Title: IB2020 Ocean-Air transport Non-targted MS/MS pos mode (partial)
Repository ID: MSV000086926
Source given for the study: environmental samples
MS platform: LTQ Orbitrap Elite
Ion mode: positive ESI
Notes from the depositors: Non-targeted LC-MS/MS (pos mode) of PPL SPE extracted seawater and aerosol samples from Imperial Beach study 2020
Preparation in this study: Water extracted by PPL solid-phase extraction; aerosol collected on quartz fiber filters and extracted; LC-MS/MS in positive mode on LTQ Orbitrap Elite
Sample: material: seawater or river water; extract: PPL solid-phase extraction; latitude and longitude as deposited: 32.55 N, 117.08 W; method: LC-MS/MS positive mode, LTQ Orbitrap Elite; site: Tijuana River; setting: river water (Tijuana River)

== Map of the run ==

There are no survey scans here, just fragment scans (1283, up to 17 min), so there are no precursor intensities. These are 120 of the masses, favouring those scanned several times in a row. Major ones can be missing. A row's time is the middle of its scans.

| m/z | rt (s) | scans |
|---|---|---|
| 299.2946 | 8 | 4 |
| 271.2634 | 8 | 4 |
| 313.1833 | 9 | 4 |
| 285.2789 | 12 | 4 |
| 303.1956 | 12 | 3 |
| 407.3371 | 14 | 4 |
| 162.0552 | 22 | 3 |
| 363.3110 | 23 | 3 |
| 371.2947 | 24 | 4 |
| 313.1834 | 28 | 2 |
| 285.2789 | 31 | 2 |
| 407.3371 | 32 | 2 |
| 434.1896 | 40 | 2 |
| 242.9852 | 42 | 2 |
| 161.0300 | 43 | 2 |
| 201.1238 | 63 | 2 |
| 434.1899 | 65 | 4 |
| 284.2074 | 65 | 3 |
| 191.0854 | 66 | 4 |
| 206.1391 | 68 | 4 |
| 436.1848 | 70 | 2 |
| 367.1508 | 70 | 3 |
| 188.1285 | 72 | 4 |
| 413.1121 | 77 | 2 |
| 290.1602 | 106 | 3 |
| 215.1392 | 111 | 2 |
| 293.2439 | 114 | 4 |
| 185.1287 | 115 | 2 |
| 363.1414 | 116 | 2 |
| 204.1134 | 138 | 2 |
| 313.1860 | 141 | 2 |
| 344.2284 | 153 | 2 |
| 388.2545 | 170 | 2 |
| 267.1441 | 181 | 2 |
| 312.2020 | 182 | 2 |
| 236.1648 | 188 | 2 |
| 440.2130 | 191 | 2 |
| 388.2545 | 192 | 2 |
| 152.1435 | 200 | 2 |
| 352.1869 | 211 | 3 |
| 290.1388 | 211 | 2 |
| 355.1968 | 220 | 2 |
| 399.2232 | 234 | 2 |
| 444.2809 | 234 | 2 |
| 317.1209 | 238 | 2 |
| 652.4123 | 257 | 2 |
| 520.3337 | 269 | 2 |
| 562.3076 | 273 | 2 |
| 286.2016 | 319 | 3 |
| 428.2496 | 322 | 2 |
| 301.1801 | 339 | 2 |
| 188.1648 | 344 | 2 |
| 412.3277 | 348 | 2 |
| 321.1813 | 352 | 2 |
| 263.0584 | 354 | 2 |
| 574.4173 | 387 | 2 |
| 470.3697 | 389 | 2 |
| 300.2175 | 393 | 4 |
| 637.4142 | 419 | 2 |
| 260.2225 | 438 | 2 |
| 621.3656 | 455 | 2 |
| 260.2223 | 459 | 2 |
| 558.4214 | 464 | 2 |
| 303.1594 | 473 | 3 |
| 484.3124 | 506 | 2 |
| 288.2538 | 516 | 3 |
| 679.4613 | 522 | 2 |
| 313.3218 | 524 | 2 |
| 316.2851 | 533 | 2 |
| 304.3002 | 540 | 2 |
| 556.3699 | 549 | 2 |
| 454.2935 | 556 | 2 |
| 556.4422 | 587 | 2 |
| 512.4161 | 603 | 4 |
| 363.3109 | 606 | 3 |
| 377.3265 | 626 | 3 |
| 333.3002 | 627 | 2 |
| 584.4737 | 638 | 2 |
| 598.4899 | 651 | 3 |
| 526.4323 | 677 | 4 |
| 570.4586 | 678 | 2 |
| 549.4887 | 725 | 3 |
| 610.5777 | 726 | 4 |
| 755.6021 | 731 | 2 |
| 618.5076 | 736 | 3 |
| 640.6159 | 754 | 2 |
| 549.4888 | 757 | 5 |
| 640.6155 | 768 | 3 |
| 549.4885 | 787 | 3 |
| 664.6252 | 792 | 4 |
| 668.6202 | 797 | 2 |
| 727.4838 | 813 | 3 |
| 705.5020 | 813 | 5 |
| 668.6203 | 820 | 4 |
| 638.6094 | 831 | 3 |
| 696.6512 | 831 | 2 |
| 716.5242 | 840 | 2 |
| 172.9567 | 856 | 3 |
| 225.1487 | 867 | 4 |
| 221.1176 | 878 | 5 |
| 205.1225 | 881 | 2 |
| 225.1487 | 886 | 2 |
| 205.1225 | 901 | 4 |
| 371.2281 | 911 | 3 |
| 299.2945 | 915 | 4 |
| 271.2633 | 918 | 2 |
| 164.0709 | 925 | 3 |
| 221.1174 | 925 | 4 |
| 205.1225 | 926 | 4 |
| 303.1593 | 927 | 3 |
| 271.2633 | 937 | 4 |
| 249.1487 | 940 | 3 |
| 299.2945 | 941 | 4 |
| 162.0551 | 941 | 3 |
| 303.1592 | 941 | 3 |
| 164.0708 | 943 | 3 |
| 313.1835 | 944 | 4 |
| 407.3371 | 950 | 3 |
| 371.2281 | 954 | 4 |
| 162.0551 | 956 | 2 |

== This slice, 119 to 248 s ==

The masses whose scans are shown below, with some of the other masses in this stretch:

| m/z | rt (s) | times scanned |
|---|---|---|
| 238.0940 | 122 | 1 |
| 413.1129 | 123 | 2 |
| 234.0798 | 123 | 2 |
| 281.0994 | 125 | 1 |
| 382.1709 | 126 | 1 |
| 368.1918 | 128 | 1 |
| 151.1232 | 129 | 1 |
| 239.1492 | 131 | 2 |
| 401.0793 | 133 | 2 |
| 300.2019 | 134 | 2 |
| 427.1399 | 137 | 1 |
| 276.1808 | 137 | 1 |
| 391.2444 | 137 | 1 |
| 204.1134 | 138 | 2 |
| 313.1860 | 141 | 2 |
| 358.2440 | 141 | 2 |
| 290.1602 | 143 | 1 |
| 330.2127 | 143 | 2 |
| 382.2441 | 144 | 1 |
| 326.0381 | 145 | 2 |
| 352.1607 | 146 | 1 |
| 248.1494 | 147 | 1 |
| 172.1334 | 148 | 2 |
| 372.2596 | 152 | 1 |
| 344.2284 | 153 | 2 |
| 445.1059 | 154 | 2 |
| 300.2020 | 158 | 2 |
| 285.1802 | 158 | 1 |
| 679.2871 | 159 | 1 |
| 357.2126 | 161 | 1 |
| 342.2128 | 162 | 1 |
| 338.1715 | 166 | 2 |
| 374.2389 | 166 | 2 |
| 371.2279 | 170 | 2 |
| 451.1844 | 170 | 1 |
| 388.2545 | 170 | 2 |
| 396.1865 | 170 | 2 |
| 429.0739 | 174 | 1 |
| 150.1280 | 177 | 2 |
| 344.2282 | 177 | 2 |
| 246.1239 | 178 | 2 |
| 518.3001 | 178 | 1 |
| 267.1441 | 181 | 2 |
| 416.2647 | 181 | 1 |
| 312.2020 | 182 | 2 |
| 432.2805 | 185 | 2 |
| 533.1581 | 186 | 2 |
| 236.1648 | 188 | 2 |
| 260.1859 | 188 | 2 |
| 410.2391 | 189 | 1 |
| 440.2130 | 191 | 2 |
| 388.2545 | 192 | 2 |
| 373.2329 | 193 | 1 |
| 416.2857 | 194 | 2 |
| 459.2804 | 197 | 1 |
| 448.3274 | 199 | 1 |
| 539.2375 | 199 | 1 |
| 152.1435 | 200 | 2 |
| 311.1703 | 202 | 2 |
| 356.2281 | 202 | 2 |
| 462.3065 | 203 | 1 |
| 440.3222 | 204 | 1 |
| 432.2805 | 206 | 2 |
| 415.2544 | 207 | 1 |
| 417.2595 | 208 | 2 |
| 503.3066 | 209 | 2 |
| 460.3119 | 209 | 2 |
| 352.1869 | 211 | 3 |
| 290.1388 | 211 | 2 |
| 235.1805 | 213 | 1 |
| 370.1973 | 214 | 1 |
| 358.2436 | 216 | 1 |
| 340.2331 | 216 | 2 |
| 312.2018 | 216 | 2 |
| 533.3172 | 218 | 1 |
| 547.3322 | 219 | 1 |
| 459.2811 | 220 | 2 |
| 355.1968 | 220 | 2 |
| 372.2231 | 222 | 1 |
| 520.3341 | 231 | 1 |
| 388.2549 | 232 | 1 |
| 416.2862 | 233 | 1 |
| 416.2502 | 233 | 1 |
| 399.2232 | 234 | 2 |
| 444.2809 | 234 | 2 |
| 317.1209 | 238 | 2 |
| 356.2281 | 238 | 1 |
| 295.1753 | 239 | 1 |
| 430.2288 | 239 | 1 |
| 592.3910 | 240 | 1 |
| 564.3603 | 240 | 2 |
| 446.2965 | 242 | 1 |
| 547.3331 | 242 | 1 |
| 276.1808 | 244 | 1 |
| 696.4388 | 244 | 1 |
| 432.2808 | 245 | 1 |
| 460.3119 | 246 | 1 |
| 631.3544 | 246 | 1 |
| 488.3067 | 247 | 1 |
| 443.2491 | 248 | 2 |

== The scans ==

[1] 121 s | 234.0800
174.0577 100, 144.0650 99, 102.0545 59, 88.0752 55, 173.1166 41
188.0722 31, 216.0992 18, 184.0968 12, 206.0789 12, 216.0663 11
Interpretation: Candidate ion formulas, none certain: C9H16NO4S+ 0.85. Top candidate: [M+H]+ of C9H15NO4S. Assuming C9H16NO4S+: fragments: 184.0968 C9H14NO3+, 174.0577 C7H12NO2S+, 144.0650 C6H10NO3+, 102.0545 C4H8NO2+, 88.0752 C4H10NO+. Neutral losses: C2H4O2 to 174.0577.

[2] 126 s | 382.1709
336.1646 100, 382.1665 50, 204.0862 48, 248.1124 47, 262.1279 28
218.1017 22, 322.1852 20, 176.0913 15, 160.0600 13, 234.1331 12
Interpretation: The ion is C15H28NO10+. (p = 1.00). Class: Carboxylic acids and derivatives.
Annotated peaks:
  382.1665 = C15H28NO10+ precursor
  336.1646 = C14H26NO8+
  262.1279 = C11H20NO6+
  248.1124 = C10H18NO6+
  234.1331 = C10H20NO5+
  218.1017 = C9H16NO5+
  204.0862 = C8H14NO5+
  176.0913 = C7H14NO4+
  160.0600 = C6H10NO4+

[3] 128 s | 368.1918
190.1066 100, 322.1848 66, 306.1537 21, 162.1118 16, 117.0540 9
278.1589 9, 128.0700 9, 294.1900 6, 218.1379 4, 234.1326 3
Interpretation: The ion is C15H30NO9+. (p = 0.96).
Annotated peaks:
  322.1848 = C14H28NO7+
  306.1537 = C13H24NO7+
  294.1900 = C13H28NO6+
  278.1589 = C12H24NO6+
  218.1379 = C10H20NO4+
  190.1066 = C8H16NO4+
  162.1118 = C7H16NO3+
  128.0700 = C6H10NO2+
  117.0540 = C5H9O3+

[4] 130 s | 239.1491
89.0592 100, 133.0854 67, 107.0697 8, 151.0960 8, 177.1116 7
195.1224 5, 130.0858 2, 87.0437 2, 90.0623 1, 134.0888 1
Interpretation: The ion is C10H23O6+. (p = 1.00).
Annotated peaks:
  195.1224 = C8H19O5+
  177.1116 = C8H17O4+
  151.0960 = C6H15O4+
  133.0854 = C6H13O3+
  107.0697 = C4H11O3+
  89.0592 = C4H9O2+

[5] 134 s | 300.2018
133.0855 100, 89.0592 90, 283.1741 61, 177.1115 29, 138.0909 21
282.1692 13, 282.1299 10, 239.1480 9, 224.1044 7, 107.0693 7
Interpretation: The ion is C12H30NO7+. (p = 1.00). Class: Organooxygen compounds.
Annotated peaks:
  283.1741 = C12H27O7+
  239.1480 = C10H23O6+
  133.0855 = C6H13O3+
  107.0693 = C4H11O3+
  89.0592 = C4H9O2+

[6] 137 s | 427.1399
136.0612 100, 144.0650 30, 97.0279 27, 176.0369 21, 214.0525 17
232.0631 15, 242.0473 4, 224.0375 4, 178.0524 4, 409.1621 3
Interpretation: Ion C16H23N6O6S+, likely [M+H]+ of C16H22N6O6S; structure open. (p = 0.99).
Ranked candidates for C16H22N6O6S [M+H]+:
  COC(=O)C(CSCC1OC(n2cnc3c(N)ncnc32)C(O)C1O)NC(C)=O (in silico) 0.09
  CC(=O)NC(CCSCC1OC(n2cnc3c(N)ncnc32)C(O)C1O)C(=O)O (in silico) 0.04
  something else 0.87
Annotated peaks:
  242.0473 = C10H12NO4S+
  232.0631 = C9H14NO4S+
  214.0525 = C9H12NO3S+
  176.0369 = C6H10NO3S+
  144.0650 = C6H10NO3+
  136.0612 = C5H6N5+
  97.0279 = C5H5O2+

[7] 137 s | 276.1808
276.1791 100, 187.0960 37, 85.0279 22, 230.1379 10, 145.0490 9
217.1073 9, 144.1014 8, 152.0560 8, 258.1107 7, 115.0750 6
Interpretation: [M+H]+ of CAR 6:0;O, C13H25NO5 (rule-based lipid annotation).
Annotated peaks:
  276.1791 = C13H26NO5+ precursor
  230.1379 = C11H20NO4+
  187.0960 = C9H15O4+
  145.0490 = C6H9O4+
  144.1014 = C7H14NO2+
  115.0750 = C6H11O2+
  85.0279 = C4H5O2+

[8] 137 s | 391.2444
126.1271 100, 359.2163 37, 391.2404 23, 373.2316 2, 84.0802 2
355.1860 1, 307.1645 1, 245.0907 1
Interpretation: Ion C18H35N2O7+, likely [M+H]+ of C18H34N2O7; structure open. (p = 0.82). Class: Carboxylic acids and derivatives.
Ranked candidates for C18H34N2O7 [M+H]+:
  CCCC1CC(C(=O)NC(C(C)O)C2OC(OC)C(O)C(O)C2O)N(C)C1 (in silico) 0.20
  something else 0.80
Annotated peaks:
  391.2404 = C18H35N2O7+ precursor
  359.2163 = C17H31N2O6+
  126.1271 = C8H16N+

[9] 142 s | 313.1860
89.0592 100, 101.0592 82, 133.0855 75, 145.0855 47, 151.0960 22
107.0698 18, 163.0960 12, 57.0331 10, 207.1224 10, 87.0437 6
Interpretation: Ion C13H29O8+, likely [M+H]+ of C13H28O8; structure open. (p = 0.98).
Annotated peaks:
  207.1224 = C9H19O5+
  163.0960 = C7H15O4+
  151.0960 = C6H15O4+
  145.0855 = C7H13O3+
  133.0855 = C6H13O3+
  107.0698 = C4H11O3+
  101.0592 = C5H9O2+
  89.0592 = C4H9O2+
  87.0437 = C4H7O2+
  57.0331 = C3H5O+

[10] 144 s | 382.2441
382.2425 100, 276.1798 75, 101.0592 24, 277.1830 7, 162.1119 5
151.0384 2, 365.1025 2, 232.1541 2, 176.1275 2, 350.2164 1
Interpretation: Candidate ion formulas, none certain: C17H36NO8+ 0.87. Assuming C17H36NO8+: fragments: 276.1798 C13H26NO5+, 162.1119 C7H16NO3+, 101.0592 C5H9O2+.

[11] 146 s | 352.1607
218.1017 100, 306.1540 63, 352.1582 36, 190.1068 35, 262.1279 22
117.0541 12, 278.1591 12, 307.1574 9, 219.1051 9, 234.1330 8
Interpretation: Ion C14H26NO9+, likely [M+H]+ of C14H25NO9; structure open. (p = 0.81).
Annotated peaks:
  352.1582 = C14H26NO9+ precursor
  306.1540 = C13H24NO7+
  278.1591 = C12H24NO6+
  262.1279 = C11H20NO6+
  234.1330 = C10H20NO5+
  218.1017 = C9H16NO5+
  190.1068 = C8H16NO4+
  117.0541 = C5H9O3+

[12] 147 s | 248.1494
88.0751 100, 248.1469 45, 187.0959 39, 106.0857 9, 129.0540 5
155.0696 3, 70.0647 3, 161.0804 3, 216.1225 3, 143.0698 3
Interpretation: Ion C11H22NO5+, likely [M+H]+ of C11H21NO5; structure open. (p = 1.00).
Ranked candidates for C11H21NO5 [M+H]+:
  O=C(O)CCCCCC(=O)OCCNCCO (in silico) 0.22
  something else 0.78
Annotated peaks:
  248.1469 = C11H22NO5+ precursor
  187.0959 = C9H15O4+
  129.0540 = C6H9O3+
  106.0857 = C4H12NO2+
  88.0751 = C4H10NO+

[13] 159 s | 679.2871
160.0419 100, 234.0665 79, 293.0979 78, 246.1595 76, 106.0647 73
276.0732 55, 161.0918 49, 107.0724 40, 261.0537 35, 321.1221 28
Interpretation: Low-mass fragments fit 161.0918 C6H13N2O3+, 106.0647 C7H8N+.

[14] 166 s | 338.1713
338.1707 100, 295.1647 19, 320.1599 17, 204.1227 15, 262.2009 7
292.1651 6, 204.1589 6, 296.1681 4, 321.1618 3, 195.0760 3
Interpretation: The ion is C16H24N3O5+. (p = 0.99).
Annotated peaks:
  338.1707 = C16H24N3O5+ precursor
  320.1599 = C16H22N3O4+
  295.1647 = C15H23N2O4+
  292.1651 = C15H22N3O3+
  204.1227 = C9H18NO4+
  195.0760 = C9H11N2O3+

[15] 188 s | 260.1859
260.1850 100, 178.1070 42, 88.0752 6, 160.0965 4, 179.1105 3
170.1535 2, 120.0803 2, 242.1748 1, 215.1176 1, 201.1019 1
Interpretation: The ion is C13H26NO4+. (p = 0.98).
Annotated peaks:
  260.1850 = C13H26NO4+ precursor
  178.1070 = C7H16NO4+
  170.1535 = C10H20NO+
  160.0965 = C7H14NO3+
  120.0803 = C8H10N+
  88.0752 = C4H10NO+

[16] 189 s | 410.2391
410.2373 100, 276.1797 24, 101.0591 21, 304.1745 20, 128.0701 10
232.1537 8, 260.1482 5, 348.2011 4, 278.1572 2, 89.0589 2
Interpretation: Candidate ion formulas, none certain: C18H36NO9+ 0.87. Assuming C18H36NO9+: assigned product ions: 348.2011 C16H30NO7+, 304.1745 C14H26NO6+, 276.1797 C13H26NO5+, 260.1482 C12H22NO5+, 232.1537 C11H22NO4+, 101.0591 C5H9O2+, 89.0589 C4H9O2+.

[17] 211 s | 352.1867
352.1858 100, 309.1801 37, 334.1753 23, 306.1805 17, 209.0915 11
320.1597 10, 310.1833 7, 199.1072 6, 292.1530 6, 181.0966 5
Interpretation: The ion is C17H26N3O5+. (p = 0.98).
Annotated peaks:
  352.1858 = C17H26N3O5+ precursor
  334.1753 = C17H24N3O4+
  320.1597 = C16H22N3O4+
  309.1801 = C16H25N2O4+
  306.1805 = C16H24N3O3+
  292.1530 = C16H22NO4+
  209.0915 = C10H13N2O3+
  199.1072 = C9H15N2O3+
  181.0966 = C9H13N2O2+

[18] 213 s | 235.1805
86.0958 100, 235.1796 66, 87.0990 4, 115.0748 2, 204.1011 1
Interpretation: Ion C14H23N2O+, likely [M+H]+ of C14H22N2O; structure open. (p = 0.99).
Annotated peaks:
  235.1796 = C14H23N2O+ precursor
  86.0958 = C5H12N+

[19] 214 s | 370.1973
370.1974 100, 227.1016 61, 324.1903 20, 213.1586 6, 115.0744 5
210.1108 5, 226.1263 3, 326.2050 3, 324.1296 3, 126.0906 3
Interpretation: Best ion formula, uncertain: C17H28N3O6+. (p = 0.73).
Annotated peaks:
  370.1974 = C17H28N3O6+ precursor
  326.2050 = C16H28N3O4+
  324.1903 = C16H26N3O4+
  227.1016 = C10H15N2O4+
  213.1586 = C11H21N2O2+
  210.1108 = C11H16NO3+
  126.0906 = C7H12NO+
  115.0744 = C6H11O2+

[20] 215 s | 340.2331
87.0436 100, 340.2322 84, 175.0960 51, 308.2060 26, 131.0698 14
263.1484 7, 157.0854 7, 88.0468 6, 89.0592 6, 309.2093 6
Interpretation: Best ion formula, uncertain: C15H34NO7+. A better scan would help confirm this. (p = 0.73).
Annotated peaks:
  340.2322 = C15H34NO7+ precursor
  308.2060 = C14H30NO6+
  263.1484 = C12H23O6+
  175.0960 = C8H15O4+
  157.0854 = C8H13O3+
  131.0698 = C6H11O3+
  89.0592 = C4H9O2+
  87.0436 = C4H7O2+

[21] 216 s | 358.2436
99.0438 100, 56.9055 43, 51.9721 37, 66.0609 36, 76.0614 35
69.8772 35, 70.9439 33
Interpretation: The ion is C15H36NO8+. A better scan would help confirm this.

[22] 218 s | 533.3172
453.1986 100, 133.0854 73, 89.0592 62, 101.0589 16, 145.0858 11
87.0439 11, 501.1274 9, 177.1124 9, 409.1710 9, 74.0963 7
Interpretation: Ion C23H49O13+, likely [M+H]+ of C23H48O13; structure open. (p = 0.75).
Ranked candidates for C23H48O13 [M+H]+:
  OCCOCCOCCOCC(COCCOCCO)(COCCOCCO)COCCOCCO 0.38
  COC(O)COCCOCCOCCOCCOCCOCCOCCOCCOCCOCCO 0.05
  something else 0.57
Annotated peaks:
  145.0858 = C7H13O3+
  133.0854 = C6H13O3+
  101.0589 = C5H9O2+
  89.0592 = C4H9O2+
  87.0439 = C4H7O2+

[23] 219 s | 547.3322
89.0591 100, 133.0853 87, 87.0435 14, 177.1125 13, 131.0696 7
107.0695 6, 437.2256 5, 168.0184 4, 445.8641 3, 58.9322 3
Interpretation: [M+H]+ of C24H50O13, probably dodecaethylene glycol, OCCOCCOCCOCCOCCOCCOCCOCCOCCOCCOCCOCCO. (p = 0.83). Class: Organooxygen compounds.
Ranked candidates for C24H50O13 [M+H]+:
  dodecaethylene glycol, OCCOCCOCCOCCOCCOCCOCCOCCOCCOCCOCCOCCO 0.83
  something else 0.17
Annotated peaks:
  133.0853 = C6H13O3+ from *CCOCCOCCO
  131.0696 = C6H11O3+
  107.0695 = C4H11O3+ from *OCCOCCO
  89.0591 = C4H9O2+ from *CCOCCO
  87.0435 = C4H7O2+

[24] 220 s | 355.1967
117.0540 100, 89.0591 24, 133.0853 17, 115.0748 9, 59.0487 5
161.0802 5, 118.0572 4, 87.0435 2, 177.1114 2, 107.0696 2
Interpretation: [M+H]+ of C15H30O9; best candidate, uncertain: COC(=O)COCCOCCOCCOCCOCCOCCO. (p = 0.62).
Ranked candidates for C15H30O9 [M+H]+:
  COC(=O)COCCOCCOCCOCCOCCOCCO 0.62
  something else 0.38
Annotated peaks:
  161.0802 = C7H13O4+
  133.0853 = C6H13O3+
  117.0540 = C5H9O3+
  115.0748 = C6H11O2+
  89.0591 = C4H9O2+
  59.0487 = C3H7O+

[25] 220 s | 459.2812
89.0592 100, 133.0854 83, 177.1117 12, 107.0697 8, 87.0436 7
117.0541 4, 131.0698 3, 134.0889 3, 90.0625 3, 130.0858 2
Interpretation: [M+H]+ of C20H42O11; best candidate, uncertain: decaethylene glycol, OCCOCCOCCOCCOCCOCCOCCOCCOCCOCCO. (p = 0.70). Class: Organooxygen compounds.
Ranked candidates for C20H42O11 [M+H]+:
  decaethylene glycol, OCCOCCOCCOCCOCCOCCOCCOCCOCCOCCO 0.70
  something else 0.30
Annotated peaks:
  177.1117 = C8H17O4+
  133.0854 = C6H13O3+
  117.0541 = C5H9O3+
  107.0697 = C4H11O3+
  89.0592 = C4H9O2+
  87.0436 = C4H7O2+

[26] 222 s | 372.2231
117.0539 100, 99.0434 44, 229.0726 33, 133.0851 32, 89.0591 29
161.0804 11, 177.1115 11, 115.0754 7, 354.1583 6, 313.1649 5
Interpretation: Elutes with scan 24, and the two masses fit one molecule, C15H30O9, as [M+H]+ there and [M+NH4]+ here. That would make the ion C15H34NO9+.
Annotated peaks:
  177.1115 = C8H17O4+
  161.0804 = C7H13O4+
  133.0851 = C6H13O3+
  117.0539 = C5H9O3+
  115.0754 = C6H11O2+
  99.0434 = C5H7O2+
  89.0591 = C4H9O2+

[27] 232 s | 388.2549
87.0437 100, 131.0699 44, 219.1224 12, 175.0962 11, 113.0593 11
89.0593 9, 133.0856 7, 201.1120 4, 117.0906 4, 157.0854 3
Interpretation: Tentatively Octaethylene glycol, OCCOCCOCCOCCOCCOCCOCCOCCO or a related isomer (C16H34O9, [M+NH4]+). (p = 0.66).
Ranked candidates for C16H34O9 [M+NH4]+:
  Octaethylene glycol, OCCOCCOCCOCCOCCOCCOCCOCCO 0.33
  something else 0.67
Annotated peaks:
  175.0962 = C8H15O4+
  133.0856 = C6H13O3+
  131.0699 = C6H11O3+
  113.0593 = C6H9O2+
  89.0593 = C4H9O2+
  87.0437 = C4H7O2+

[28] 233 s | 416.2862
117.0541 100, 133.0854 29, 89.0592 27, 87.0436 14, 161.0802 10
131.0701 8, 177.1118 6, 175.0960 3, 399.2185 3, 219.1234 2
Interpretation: Ion C18H42NO9+, likely [M+NH4]+ of C18H38O9; structure open. (p = 0.84).
Annotated peaks:
  177.1118 = C8H17O4+
  161.0802 = C7H13O4+
  133.0854 = C6H13O3+
  131.0701 = C6H11O3+
  117.0541 = C5H9O3+
  89.0592 = C4H9O2+
  87.0436 = C4H7O2+

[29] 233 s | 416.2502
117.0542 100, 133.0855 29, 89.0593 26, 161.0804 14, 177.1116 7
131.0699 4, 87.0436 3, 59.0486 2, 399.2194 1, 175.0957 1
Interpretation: Tentatively COC(=O)COCCOCCOCCOCCOCCOCCOCCO or a related isomer (C17H34O10, [M+NH4]+). (p = 0.52).
Ranked candidates for C17H34O10 [M+NH4]+:
  COC(=O)COCCOCCOCCOCCOCCOCCOCCO 0.38
  something else 0.62
Annotated peaks:
  177.1116 = C8H17O4+
  161.0804 = C7H13O4+
  133.0855 = C6H13O3+
  117.0542 = C5H9O3+
  89.0593 = C4H9O2+

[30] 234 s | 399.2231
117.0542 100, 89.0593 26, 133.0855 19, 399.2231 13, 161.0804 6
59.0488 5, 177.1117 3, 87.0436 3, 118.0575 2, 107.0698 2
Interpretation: Elutes with scan 29, and together they fit one molecule, C17H34O10, as [M+NH4]+ there and [M+H]+ here. [M+H]+ of C17H34O10; best candidate, uncertain: COC(=O)COCCOCCOCCOCCOCCOCCOCCO. (p = 0.60). Class: Carboxylic acids and derivatives.
Ranked candidates for C17H34O10 [M+H]+:
  COC(=O)COCCOCCOCCOCCOCCOCCOCCO 0.60
  O=C(O)CCOCCOCCOCCOCCOCCOCCOCCO 0.05
  something else 0.35
Annotated peaks:
  399.2231 = C17H35O10+ precursor
  161.0804 = C7H13O4+
  133.0855 = C6H13O3+
  117.0542 = C5H9O3+
  89.0593 = C4H9O2+
  59.0488 = C3H7O+

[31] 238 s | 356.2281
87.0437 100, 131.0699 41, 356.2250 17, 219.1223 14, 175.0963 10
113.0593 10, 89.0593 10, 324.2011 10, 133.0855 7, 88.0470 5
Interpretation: Ion C15H34NO8+, likely [M+NH4]+ of C15H30O8; structure open. (p = 0.81).
Annotated peaks:
  356.2250 = C15H34NO8+ precursor
  324.2011 = C14H30NO7+
  175.0963 = C8H15O4+
  133.0855 = C6H13O3+
  131.0699 = C6H11O3+
  113.0593 = C6H9O2+
  89.0593 = C4H9O2+
  87.0437 = C4H7O2+

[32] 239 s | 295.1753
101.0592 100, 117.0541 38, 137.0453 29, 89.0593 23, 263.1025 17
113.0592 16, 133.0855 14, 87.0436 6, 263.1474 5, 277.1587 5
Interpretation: Candidate ion formulas, none certain: C13H27O7+ 0.43. Low-mass fragments fit 137.0453 C5H5N4O+, 133.0855 C6H13O3+, 117.0541 C5H9O3+, 101.0592 C5H9O2+, 89.0593 C4H9O2+, 87.0436 C4H7O2+. Possible markers: 89.0593 (polyethylene glycol unit).

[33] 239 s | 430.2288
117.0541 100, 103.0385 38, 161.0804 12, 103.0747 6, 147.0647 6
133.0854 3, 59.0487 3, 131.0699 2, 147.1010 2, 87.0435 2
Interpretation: [M+NH4]+ of C17H32O11, probably COC(=O)COCCOCCOCCOCCOCCOCCOCC(=O)O. (p = 0.74).
Ranked candidates for C17H32O11 [M+NH4]+:
  COC(=O)COCCOCCOCCOCCOCCOCCOCC(=O)O 0.74
  something else 0.26
Annotated peaks:
  161.0804 = C7H13O4+ from *CCOCCOCC(=O)OC
  147.0647 = C6H11O4+
  117.0541 = C5H9O3+ from *CCOCC(=O)OC
  103.0747 = C5H11O2+
  103.0385 = C4H7O3+

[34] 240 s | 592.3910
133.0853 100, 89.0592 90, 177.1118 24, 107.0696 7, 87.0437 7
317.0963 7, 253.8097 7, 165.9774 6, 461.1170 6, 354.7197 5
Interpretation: Best ion formula, uncertain: C26H58NO13+. (p = 0.78). Class: Organooxygen compounds.
Ranked candidates for C26H54O13 [M+NH4]+:
  CCOCCOCCOCCOCCOCCOCCOCCOCCOCCOCCOCCOCCO 0.17
  OCCOCCOCCOCCOCCOCCCCOCCOCCOCCOCCOCCOCCO 0.05
  something else 0.78
Annotated peaks:
  177.1118 = C8H17O4+
  133.0853 = C6H13O3+
  107.0696 = C4H11O3+
  89.0592 = C4H9O2+
  87.0437 = C4H7O2+

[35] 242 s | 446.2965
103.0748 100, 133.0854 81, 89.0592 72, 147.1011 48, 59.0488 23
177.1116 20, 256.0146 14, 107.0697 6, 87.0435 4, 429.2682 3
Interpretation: [M+NH4]+ of C19H40O10, probably nonaethylene glycol monomethyl ether, COCCOCCOCCOCCOCCOCCOCCOCCOCCO. (p = 0.74). Class: Organooxygen compounds.
Ranked candidates for C19H40O10 [M+NH4]+:
  nonaethylene glycol monomethyl ether, COCCOCCOCCOCCOCCOCCOCCOCCOCCO 0.74
  something else 0.26
Annotated peaks:
  177.1116 = C8H17O4+
  147.1011 = C7H15O3+ from *CCOCCOCCOC
  133.0854 = C6H13O3+
  107.0697 = C4H11O3+ from *OCCOCCO
  103.0748 = C5H11O2+ from *CCOCCOC
  89.0592 = C4H9O2+
  59.0488 = C3H7O+

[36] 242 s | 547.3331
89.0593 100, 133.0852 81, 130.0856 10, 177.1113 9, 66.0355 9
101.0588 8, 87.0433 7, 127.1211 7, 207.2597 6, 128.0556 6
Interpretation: [M+H]+ of C24H50O13, probably dodecaethylene glycol, OCCOCCOCCOCCOCCOCCOCCOCCOCCOCCOCCOCCO. (p = 0.82).
Ranked candidates for C24H50O13 [M+H]+:
  dodecaethylene glycol, OCCOCCOCCOCCOCCOCCOCCOCCOCCOCCOCCOCCO 0.82
  something else 0.18
Annotated peaks:
  177.1113 = C8H17O4+ from *CCOCCOCCOCCO
  133.0852 = C6H13O3+ from *CCOCCOCCO
  101.0588 = C5H9O2+
  89.0593 = C4H9O2+ from *CCOCCO
  87.0433 = C4H7O2+

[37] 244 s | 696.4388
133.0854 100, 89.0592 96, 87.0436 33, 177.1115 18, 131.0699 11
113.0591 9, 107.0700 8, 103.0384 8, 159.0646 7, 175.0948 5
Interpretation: [M+NH4]+ of C30H62O16, probably HO-PEG15-OH, OCCOCCOCCOCCOCCOCCOCCOCCOCCOCCOCCOCCOCCOCCOCCO. (p = 0.87). Class: Organooxygen compounds.
Ranked candidates for C30H62O16 [M+NH4]+:
  HO-PEG15-OH, OCCOCCOCCOCCOCCOCCOCCOCCOCCOCCOCCOCCOCCOCCOCCO 0.87
  something else 0.13
Annotated peaks:
  177.1115 = C8H17O4+ from *CCOCCOCCOCCO
  175.0948 = C8H15O4+
  159.0646 = C7H11O4+
  133.0854 = C6H13O3+ from *CCOCCOCCO
  131.0699 = C6H11O3+
  113.0591 = C6H9O2+
  107.0700 = C4H11O3+ from *OCCOCCO
  103.0384 = C4H7O3+
  89.0592 = C4H9O2+ from *CCOCCO
  87.0436 = C4H7O2+

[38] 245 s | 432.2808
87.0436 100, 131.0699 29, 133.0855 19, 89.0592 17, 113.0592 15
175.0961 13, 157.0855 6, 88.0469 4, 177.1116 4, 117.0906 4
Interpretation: [M+NH4]+ of C18H38O10; best candidate, uncertain: Nonaethylene glycol, OCCOCCOCCOCCOCCOCCOCCOCCOCCO. (p = 0.63).
Ranked candidates for C18H38O10 [M+NH4]+:
  Nonaethylene glycol, OCCOCCOCCOCCOCCOCCOCCOCCOCCO 0.63
  something else 0.37
Annotated peaks:
  175.0961 = C8H15O4+
  157.0855 = C8H13O3+
  133.0855 = C6H13O3+
  131.0699 = C6H11O3+
  113.0592 = C6H9O2+
  89.0592 = C4H9O2+
  87.0436 = C4H7O2+

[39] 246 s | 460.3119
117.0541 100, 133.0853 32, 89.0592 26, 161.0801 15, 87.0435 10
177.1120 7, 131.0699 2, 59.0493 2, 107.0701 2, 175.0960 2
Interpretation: Ion C20H46NO10+, likely [M+NH4]+ of C20H42O10; structure open. (p = 0.85). Class: Organooxygen compounds.
Annotated peaks:
  177.1120 = C8H17O4+
  161.0801 = C7H13O4+
  133.0853 = C6H13O3+
  117.0541 = C5H9O3+
  89.0592 = C4H9O2+
  87.0435 = C4H7O2+

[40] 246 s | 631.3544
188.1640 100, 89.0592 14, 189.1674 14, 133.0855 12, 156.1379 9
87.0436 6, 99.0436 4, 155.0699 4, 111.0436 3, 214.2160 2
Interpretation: The ion is C28H55O15+. A better scan would help confirm this. Much of the strong signal is not assigned to this ion.

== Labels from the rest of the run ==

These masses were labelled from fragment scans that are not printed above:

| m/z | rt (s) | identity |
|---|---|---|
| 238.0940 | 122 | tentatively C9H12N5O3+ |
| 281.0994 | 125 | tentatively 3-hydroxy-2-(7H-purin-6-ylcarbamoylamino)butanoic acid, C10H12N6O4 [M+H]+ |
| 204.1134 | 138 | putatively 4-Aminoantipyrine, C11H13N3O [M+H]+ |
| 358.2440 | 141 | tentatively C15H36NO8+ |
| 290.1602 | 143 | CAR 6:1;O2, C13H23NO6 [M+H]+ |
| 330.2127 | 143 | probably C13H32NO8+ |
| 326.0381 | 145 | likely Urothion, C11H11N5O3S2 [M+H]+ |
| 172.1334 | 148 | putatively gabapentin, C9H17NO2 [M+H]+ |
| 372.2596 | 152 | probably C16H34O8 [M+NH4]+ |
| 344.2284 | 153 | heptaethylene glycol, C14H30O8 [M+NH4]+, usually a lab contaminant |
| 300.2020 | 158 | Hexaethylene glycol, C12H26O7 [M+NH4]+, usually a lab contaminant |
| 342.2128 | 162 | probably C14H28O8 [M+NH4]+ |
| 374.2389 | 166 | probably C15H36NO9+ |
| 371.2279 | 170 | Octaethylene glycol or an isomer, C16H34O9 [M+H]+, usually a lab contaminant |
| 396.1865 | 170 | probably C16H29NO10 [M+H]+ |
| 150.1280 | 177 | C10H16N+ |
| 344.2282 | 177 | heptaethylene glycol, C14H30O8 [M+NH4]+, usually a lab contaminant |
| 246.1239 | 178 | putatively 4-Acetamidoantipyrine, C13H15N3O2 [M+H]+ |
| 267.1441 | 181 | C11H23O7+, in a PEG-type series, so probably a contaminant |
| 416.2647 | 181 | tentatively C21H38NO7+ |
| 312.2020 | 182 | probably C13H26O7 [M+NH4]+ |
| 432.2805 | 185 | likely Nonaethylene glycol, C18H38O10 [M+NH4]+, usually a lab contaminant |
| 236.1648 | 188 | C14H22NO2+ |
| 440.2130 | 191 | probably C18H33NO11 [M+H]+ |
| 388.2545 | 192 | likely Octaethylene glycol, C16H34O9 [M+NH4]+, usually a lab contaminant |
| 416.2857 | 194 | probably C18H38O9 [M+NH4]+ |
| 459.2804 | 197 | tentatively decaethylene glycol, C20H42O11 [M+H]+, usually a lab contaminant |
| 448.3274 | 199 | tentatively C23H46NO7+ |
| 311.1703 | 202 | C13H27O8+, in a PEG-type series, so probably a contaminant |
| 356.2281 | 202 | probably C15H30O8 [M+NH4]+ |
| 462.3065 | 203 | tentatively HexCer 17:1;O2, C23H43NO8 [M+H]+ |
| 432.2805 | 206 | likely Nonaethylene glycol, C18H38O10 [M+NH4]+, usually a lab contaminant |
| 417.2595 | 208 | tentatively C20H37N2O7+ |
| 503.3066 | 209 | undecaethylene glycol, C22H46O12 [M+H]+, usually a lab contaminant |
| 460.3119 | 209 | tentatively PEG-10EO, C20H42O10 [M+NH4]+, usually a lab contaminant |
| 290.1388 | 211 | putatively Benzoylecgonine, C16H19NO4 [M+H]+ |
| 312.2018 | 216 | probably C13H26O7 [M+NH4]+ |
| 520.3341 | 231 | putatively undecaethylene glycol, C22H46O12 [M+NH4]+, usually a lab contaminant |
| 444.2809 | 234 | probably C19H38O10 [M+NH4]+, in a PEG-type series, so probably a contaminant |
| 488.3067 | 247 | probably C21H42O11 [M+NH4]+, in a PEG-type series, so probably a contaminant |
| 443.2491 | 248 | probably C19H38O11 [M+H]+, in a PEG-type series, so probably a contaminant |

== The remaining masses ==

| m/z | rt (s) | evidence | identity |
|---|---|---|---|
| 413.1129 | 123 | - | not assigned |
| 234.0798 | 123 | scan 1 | not assigned |
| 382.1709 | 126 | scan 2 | C15H28NO10+ |
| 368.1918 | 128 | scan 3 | C15H30NO9+ |
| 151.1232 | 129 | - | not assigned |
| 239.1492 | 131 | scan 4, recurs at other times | C10H23O6+ (perhaps background, or a peak's tail) |
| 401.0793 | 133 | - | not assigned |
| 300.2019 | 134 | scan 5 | C12H30NO7+, in a PEG-type series, so probably a contaminant |
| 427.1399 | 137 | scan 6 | probably C16H22N6O6S [M+H]+ |
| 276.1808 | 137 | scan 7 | CAR 6:0;O, C13H25NO5 [M+H]+ |
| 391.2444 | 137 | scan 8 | probably C18H34N2O7 [M+H]+ |
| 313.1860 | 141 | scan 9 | probably C13H28O8 [M+H]+ |
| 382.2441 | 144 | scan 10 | not assigned |
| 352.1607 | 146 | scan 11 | probably C14H25NO9 [M+H]+ |
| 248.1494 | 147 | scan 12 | probably C11H21NO5 [M+H]+ |
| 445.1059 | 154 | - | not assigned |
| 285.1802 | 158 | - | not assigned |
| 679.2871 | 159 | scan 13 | not assigned |
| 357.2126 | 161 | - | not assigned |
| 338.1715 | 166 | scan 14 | C16H24N3O5+ |
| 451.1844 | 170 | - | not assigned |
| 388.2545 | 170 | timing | probably [M+NH4]+ of the molecule that gives 371.2279 (Octaethylene glycol or an isomer), usually a lab contaminant |
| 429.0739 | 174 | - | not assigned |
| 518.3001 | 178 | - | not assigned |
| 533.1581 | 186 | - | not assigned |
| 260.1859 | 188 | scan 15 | C13H26NO4+ |
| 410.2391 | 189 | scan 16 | not assigned |
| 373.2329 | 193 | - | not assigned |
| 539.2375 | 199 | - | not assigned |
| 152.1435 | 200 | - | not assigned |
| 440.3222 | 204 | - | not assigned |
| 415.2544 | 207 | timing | probably [M+H]+ of the molecule that gives 432.2805 (likely Nonaethylene glycol), usually a lab contaminant |
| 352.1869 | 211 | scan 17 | C17H26N3O5+ |
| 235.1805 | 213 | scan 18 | probably C14H22N2O [M+H]+ |
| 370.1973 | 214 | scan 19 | tentatively C17H28N3O6+ |
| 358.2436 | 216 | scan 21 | probably C15H36NO8+ |
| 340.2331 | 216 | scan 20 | tentatively C15H34NO7+ |
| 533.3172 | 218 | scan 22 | probably C23H48O13 [M+H]+ |
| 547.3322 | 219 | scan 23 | likely dodecaethylene glycol, C24H50O13 [M+H]+, usually a lab contaminant |
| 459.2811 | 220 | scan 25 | tentatively decaethylene glycol, C20H42O11 [M+H]+, usually a lab contaminant |
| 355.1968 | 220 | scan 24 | tentatively COC(=O)COCCOCCOCCOCCOCCOCCO, C15H30O9 [M+H]+, usually a lab contaminant |
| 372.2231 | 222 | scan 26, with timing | probably [M+NH4]+ of the molecule that gives 355.1968 (tentatively COC(=O)COCCOCCOCCOCCOCCOCCO), usually a lab contaminant |
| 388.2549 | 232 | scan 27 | tentatively Octaethylene glycol or an isomer, C16H34O9 [M+NH4]+, usually a lab contaminant |
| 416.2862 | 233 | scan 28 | probably C18H38O9 [M+NH4]+ |
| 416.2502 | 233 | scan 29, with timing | probably [M+NH4]+ of the molecule that gives 399.2232 (tentatively COC(=O)COCCOCCOCCOCCOCCOCCOCCO), usually a lab contaminant |
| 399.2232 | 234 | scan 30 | tentatively COC(=O)COCCOCCOCCOCCOCCOCCOCCO, C17H34O10 [M+H]+, usually a lab contaminant |
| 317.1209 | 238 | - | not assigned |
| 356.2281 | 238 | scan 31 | probably C15H30O8 [M+NH4]+ |
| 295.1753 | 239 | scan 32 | not assigned |
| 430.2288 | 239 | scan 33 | likely COC(=O)COCCOCCOCCOCCOCCOCCOCC(=O)O, C17H32O11 [M+NH4]+, usually a lab contaminant |
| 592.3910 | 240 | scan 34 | tentatively C26H58NO13+, in a PEG-type series, so probably a contaminant |
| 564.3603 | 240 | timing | probably [M+NH4]+ of the molecule that gives 547.3331 (likely dodecaethylene glycol), usually a lab contaminant |
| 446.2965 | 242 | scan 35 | likely nonaethylene glycol monomethyl ether, C19H40O10 [M+NH4]+, usually a lab contaminant |
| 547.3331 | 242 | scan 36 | likely dodecaethylene glycol, C24H50O13 [M+H]+, usually a lab contaminant |
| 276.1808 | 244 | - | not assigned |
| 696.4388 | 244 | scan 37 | likely HO-PEG15-OH, C30H62O16 [M+NH4]+, usually a lab contaminant |
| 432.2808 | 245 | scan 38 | tentatively Nonaethylene glycol, C18H38O10 [M+NH4]+, usually a lab contaminant |
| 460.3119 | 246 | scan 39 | probably C20H42O10 [M+NH4]+ |
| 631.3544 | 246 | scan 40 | probably C28H55O15+ (the spectrum may be mixed) |

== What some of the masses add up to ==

- At 170 s, 2 masses probably come from one molecule, Octaethylene glycol or an isomer (C16H34O9), usually a lab contaminant: 371.2279 [M+H]+ and 388.2545 [M+NH4]+.
- At 206 s, 2 masses probably come from one molecule, likely Nonaethylene glycol (C18H38O10), usually a lab contaminant: 432.2805 [M+NH4]+ and 415.2544 [M+H]+.
- At 220 s, 2 masses probably come from one molecule, tentatively COC(=O)COCCOCCOCCOCCOCCOCCO (C15H30O9), usually a lab contaminant: 355.1968 [M+H]+ and 372.2231 [M+NH4]+.
- At 234 s, 2 masses probably come from one molecule, tentatively COC(=O)COCCOCCOCCOCCOCCOCCOCCO (C17H34O10), usually a lab contaminant: 399.2232 [M+H]+ and 416.2502 [M+NH4]+.
- At 242 s, 2 masses probably come from one molecule, likely dodecaethylene glycol (C24H50O13), usually a lab contaminant: 547.3331 [M+H]+ and 564.3603 [M+NH4]+.